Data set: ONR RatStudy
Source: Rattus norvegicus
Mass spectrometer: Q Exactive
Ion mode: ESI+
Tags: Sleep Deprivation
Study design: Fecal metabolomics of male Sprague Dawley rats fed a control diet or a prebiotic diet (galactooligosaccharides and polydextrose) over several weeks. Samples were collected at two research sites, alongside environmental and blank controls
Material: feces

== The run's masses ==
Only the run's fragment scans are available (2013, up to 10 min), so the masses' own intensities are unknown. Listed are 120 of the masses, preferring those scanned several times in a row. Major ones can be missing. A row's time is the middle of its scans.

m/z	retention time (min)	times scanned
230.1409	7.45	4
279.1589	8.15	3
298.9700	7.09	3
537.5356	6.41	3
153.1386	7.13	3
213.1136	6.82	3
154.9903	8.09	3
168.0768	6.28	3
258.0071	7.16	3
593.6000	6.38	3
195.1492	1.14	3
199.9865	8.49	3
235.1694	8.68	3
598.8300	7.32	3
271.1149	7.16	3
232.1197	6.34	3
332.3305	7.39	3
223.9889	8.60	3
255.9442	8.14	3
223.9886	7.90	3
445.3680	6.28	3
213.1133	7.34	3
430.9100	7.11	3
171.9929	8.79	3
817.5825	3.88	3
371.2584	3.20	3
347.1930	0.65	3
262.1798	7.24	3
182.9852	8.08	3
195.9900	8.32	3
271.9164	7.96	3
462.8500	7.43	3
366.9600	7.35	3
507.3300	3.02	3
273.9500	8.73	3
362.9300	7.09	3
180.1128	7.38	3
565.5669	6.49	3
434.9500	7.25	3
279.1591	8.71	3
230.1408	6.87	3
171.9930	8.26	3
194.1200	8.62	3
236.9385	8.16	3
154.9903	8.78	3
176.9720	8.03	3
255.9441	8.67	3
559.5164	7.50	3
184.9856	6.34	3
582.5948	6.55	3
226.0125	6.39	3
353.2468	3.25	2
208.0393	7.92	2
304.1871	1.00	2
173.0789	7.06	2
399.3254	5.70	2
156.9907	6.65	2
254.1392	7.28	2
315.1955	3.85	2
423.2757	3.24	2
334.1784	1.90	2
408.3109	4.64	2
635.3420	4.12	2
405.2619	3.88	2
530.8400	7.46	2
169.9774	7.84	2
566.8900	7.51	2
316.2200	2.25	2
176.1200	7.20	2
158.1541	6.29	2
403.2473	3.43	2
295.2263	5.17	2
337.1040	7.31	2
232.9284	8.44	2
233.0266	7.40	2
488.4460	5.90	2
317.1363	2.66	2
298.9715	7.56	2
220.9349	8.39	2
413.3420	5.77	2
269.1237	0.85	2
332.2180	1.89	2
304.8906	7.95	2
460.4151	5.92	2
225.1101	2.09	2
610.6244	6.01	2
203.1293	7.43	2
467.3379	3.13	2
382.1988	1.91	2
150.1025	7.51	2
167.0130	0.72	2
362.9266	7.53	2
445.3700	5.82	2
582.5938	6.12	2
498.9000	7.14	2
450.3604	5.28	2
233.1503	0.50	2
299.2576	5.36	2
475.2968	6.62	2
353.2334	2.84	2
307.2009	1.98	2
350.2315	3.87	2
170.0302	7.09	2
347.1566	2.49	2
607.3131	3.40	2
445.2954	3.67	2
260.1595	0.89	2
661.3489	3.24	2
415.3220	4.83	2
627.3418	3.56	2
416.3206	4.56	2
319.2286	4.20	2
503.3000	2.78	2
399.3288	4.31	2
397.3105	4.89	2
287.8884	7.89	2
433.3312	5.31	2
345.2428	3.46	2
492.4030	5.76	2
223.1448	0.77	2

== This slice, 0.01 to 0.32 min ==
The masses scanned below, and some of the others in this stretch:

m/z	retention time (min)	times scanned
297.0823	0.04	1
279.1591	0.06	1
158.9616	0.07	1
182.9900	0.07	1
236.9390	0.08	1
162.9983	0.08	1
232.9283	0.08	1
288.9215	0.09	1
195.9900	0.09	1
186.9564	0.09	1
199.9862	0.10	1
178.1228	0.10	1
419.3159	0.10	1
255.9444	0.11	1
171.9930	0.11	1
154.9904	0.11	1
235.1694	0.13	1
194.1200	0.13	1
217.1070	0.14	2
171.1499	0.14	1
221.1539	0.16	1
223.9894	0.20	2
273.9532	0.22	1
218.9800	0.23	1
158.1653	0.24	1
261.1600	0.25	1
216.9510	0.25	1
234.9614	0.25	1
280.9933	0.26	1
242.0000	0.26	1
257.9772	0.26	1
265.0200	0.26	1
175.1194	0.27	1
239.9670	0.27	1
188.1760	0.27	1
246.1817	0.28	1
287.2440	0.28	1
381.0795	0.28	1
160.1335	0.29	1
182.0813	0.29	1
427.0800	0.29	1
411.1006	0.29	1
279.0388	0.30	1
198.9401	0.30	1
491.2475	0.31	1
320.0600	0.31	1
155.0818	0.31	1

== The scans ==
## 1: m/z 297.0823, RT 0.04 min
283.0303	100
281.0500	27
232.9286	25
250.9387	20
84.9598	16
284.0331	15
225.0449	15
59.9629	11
Likely metal adduct ion. This scan alone may not settle the call.

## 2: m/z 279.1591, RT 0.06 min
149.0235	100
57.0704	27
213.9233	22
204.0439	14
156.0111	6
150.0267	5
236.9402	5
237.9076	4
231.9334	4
C16H23O4+; most likely C16H22O4 as [M+H]+. No structure assigned. Likely class: Benzene and substituted derivatives. This scan alone may not settle the call.
Chance of each structure for C16H22O4 [M+H]+: Octyl hydrogen phthalate, CCCCCCCCOC(=O)c1ccccc1C(=O)O, p=0.23; Diisobutyl phthalate, CC(C)COC(=O)c1ccccc1C(=O)OCC(C)C, p=0.09; Dibutyl phthalate, CCCCOC(=O)c1ccccc1C(=O)OCCCC, p=0.04; 2-Methyl butyl propyl phthalate, CCCOC(=O)c1ccccc1C(=O)OCC(C)CC, p=0.04; something else, p=0.60
Assigned peaks: 57.0704 = C4H9+; 149.0235 = C8H5O3+ (loss of C8H18O)

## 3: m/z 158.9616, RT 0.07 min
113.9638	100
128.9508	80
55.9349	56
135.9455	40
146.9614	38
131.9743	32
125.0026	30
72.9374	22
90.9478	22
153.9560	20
Likely salt cluster ion.

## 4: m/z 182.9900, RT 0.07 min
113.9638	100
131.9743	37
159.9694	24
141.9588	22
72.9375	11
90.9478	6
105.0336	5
Likely inorganic or metal-containing ion.

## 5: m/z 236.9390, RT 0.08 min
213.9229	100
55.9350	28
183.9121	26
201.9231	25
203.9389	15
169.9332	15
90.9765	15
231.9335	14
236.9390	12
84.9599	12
Likely inorganic or metal-containing ion.

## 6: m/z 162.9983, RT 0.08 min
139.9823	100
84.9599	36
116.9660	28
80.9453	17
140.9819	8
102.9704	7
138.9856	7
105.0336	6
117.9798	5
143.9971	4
Likely inorganic or metal-containing ion.

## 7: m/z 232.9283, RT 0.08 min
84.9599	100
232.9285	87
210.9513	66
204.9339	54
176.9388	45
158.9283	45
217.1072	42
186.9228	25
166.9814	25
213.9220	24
Likely inorganic or metal-containing ion.

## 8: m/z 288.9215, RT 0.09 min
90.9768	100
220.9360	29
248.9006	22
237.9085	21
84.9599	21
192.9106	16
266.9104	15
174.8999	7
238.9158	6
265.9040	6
Likely inorganic or metal-containing ion.

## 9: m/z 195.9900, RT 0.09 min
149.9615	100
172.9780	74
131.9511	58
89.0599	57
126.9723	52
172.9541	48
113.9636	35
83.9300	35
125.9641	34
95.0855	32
Likely inorganic or metal-containing ion.

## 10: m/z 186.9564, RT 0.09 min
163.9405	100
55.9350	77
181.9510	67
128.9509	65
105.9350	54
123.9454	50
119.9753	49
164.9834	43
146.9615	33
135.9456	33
Likely inorganic or metal-containing ion.

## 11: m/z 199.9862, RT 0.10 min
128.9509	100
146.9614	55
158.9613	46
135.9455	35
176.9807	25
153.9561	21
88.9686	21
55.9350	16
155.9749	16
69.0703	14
Likely inorganic or metal-containing ion.

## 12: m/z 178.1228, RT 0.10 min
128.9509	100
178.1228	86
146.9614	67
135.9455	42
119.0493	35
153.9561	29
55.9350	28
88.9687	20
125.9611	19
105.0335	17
Composition C11H16NO+; not identified further. Much of the strong signal is not assigned to this ion.

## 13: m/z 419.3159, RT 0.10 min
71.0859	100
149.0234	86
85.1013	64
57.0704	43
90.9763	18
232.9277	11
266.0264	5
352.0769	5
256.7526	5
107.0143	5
C26H43O4+; most likely C26H42O4 as [M+H]+. No structure assigned.
Assigned peaks: 57.0704 = C4H9+; 71.0859 = C5H11+; 85.1013 = C6H13+; 149.0234 = C8H5O3+

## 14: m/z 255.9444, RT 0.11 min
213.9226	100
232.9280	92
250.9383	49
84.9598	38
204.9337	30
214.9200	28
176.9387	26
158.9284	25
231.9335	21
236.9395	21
Likely inorganic or metal-containing ion.

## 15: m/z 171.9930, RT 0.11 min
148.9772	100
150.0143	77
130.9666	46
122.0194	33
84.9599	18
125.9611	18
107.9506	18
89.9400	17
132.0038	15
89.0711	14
Likely inorganic or metal-containing ion.

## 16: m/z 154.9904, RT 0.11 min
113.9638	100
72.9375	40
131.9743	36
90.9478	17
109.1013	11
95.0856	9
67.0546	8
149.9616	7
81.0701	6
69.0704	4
Likely inorganic or metal-containing ion.

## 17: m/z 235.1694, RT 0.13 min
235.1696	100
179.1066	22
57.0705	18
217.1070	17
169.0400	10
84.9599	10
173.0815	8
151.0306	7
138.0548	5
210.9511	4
[M+H]+ of C15H22O2; best candidate, uncertain: 3,5-Ditert-butyl-4-hydroxybenzaldehyde, CC(C)(C)c1cc(C=O)cc(C(C)(C)C)c1O.

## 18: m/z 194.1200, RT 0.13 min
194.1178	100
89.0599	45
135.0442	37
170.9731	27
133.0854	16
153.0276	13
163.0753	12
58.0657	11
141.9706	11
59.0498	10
C11H16NO2+; most likely C11H15NO2 as [M+H]+. No structure assigned.
Assigned peaks: 58.0657 = C3H8N+ (loss of C8H8O2); 59.0498 = C3H7O+ (loss of C8H9NO); 135.0442 = C8H7O2+ (loss of C3H9N); 163.0753 = C10H11O2+ (loss of CH5N); 194.1178 = C11H16NO2+ (precursor)

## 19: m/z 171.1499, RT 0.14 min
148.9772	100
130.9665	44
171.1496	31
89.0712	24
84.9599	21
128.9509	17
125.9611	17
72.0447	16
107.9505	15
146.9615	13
Best ion formula, uncertain: C9H19N2O+. Much of the strong signal is not assigned to this ion.

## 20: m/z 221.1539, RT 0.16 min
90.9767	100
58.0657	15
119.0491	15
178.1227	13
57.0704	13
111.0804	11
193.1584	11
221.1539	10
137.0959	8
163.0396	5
Composition C14H21O2+; not identified further. Much of the strong signal is not assigned to this ion.

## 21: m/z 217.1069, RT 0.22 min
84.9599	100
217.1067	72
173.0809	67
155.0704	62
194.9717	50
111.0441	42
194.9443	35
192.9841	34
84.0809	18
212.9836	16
Best ion formula, uncertain: C9H14N4NaO+. This scan alone may not settle the call.

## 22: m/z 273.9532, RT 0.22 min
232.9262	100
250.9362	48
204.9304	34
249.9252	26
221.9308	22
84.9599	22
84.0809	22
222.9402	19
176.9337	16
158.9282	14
Likely inorganic or metal-containing ion. This scan alone may not settle the call.

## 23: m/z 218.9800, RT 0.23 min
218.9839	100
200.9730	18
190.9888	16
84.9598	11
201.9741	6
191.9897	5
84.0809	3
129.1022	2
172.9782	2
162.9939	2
Likely inorganic or metal-containing ion. This scan alone may not settle the call.

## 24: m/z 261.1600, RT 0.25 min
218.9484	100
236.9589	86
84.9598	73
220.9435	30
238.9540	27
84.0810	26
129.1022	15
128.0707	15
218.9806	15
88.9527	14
Fragments with one fitting formula: 84.0810 C5H10N+. Formula: undetermined. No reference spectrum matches.

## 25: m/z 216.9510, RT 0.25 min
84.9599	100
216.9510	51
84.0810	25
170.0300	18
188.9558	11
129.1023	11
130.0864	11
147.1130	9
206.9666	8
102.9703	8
Neutral losses: CO to 188.9558. Formula: undetermined. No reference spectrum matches.

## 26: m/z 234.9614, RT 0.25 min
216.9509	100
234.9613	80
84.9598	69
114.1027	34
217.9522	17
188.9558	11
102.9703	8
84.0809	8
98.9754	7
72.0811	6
Probably not a sample metabolite as such: calcium adduct ion, CaC8H5NO3S+.

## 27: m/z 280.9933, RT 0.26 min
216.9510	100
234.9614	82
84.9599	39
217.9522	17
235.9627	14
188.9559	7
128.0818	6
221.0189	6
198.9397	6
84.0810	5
Likely inorganic or metal-containing ion.

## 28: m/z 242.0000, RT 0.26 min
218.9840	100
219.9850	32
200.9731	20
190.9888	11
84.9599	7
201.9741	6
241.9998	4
Likely inorganic or metal-containing ion.

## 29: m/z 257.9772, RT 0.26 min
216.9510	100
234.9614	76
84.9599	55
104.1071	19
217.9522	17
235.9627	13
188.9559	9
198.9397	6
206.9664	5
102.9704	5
Likely inorganic or metal-containing ion.

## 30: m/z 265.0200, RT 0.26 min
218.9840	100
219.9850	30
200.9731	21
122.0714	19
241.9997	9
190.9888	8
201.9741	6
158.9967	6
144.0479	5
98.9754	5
Likely inorganic or metal-containing ion. This scan alone may not settle the call.

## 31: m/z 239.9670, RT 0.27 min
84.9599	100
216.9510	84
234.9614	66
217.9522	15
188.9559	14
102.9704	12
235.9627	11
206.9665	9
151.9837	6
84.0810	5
Likely inorganic or metal-containing ion.

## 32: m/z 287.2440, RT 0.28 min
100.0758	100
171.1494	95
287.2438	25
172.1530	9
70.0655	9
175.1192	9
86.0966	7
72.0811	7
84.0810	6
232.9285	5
[M+H]+ of C14H30N4O2, probably N1,N12-Diacetylspermine, CC(=O)NCCCNCCCCNCCCNC(C)=O.
Chance of each structure for C14H30N4O2 [M+H]+: N1,N12-Diacetylspermine, CC(=O)NCCCNCCCCNCCCNC(C)=O, p=0.72; something else, p=0.28
Assigned peaks: 70.0655 = C4H8N+; 72.0811 = C4H10N+; 84.0810 = C5H10N+; 86.0966 = C5H12N+; 100.0758 = C5H10NO+ (loss of C9H21N3O); 171.1494 = C9H19N2O+ (loss of C5H12N2O); 175.1192 = C6H15N4O2+ (loss of C8H16); 287.2438 = C14H31N4O2+ (precursor)

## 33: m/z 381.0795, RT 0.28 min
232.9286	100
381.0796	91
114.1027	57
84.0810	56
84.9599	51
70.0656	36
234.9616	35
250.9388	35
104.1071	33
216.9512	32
Fragments with one fitting formula: 104.1071 C5H14NO+, 84.0810 C5H10N+, 70.0656 C4H8N+. Formula: undetermined. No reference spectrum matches.

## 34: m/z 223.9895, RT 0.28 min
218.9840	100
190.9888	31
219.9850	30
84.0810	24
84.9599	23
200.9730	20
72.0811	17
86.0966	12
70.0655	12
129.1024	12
Likely inorganic or metal-containing ion. This scan alone may not settle the call.

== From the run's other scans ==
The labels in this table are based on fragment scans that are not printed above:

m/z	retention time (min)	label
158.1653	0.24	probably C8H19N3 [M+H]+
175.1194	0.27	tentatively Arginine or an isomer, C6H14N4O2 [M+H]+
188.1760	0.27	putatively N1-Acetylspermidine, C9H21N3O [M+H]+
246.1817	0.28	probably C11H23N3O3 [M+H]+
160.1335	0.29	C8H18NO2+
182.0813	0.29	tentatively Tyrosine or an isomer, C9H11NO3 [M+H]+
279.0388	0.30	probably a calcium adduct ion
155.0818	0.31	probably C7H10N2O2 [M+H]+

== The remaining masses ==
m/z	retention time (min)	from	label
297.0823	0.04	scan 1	probably a metal adduct ion
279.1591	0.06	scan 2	probably C16H22O4 [M+H]+
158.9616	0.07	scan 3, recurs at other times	probably a salt cluster ion (perhaps background, or a peak's tail)
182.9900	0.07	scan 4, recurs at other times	probably an inorganic or metal-containing ion (perhaps background, or a peak's tail)
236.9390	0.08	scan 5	probably an inorganic or metal-containing ion
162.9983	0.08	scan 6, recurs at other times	probably an inorganic or metal-containing ion (perhaps background, or a peak's tail)
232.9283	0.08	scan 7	probably an inorganic or metal-containing ion
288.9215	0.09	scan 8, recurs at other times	probably an inorganic or metal-containing ion (perhaps background, or a peak's tail)
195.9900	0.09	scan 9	probably an inorganic or metal-containing ion
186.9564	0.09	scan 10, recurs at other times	probably an inorganic or metal-containing ion (perhaps background, or a peak's tail)
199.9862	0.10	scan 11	probably an inorganic or metal-containing ion
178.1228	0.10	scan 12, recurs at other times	probably C11H16NO+ (the spectrum may be mixed) (perhaps background, or a peak's tail)
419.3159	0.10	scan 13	probably C26H42O4 [M+H]+
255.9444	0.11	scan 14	probably an inorganic or metal-containing ion
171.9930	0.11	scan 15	probably an inorganic or metal-containing ion
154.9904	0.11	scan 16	probably an inorganic or metal-containing ion
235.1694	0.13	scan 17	tentatively 3,5-Ditert-butyl-4-hydroxybenzaldehyde, C15H22O2 [M+H]+, usually a lab contaminant
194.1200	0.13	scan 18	probably C11H15NO2 [M+H]+
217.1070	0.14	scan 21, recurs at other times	tentatively C9H14N4NaO+ (perhaps background, or a peak's tail)
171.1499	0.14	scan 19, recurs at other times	tentatively C9H19N2O+ (the spectrum may be mixed) (perhaps background, or a peak's tail)
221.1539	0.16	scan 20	probably C14H21O2+ (the spectrum may be mixed)
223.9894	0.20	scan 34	probably an inorganic or metal-containing ion
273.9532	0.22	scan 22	probably an inorganic or metal-containing ion
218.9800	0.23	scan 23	probably an inorganic or metal-containing ion
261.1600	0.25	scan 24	unlabelled
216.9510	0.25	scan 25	unlabelled
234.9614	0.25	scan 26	probably a calcium adduct ion
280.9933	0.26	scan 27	probably an inorganic or metal-containing ion
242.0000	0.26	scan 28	probably an inorganic or metal-containing ion
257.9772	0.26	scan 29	probably an inorganic or metal-containing ion
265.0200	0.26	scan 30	probably an inorganic or metal-containing ion
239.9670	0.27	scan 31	probably an inorganic or metal-containing ion
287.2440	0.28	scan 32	likely N1,N12-Diacetylspermine, C14H30N4O2 [M+H]+
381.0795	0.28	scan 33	unlabelled
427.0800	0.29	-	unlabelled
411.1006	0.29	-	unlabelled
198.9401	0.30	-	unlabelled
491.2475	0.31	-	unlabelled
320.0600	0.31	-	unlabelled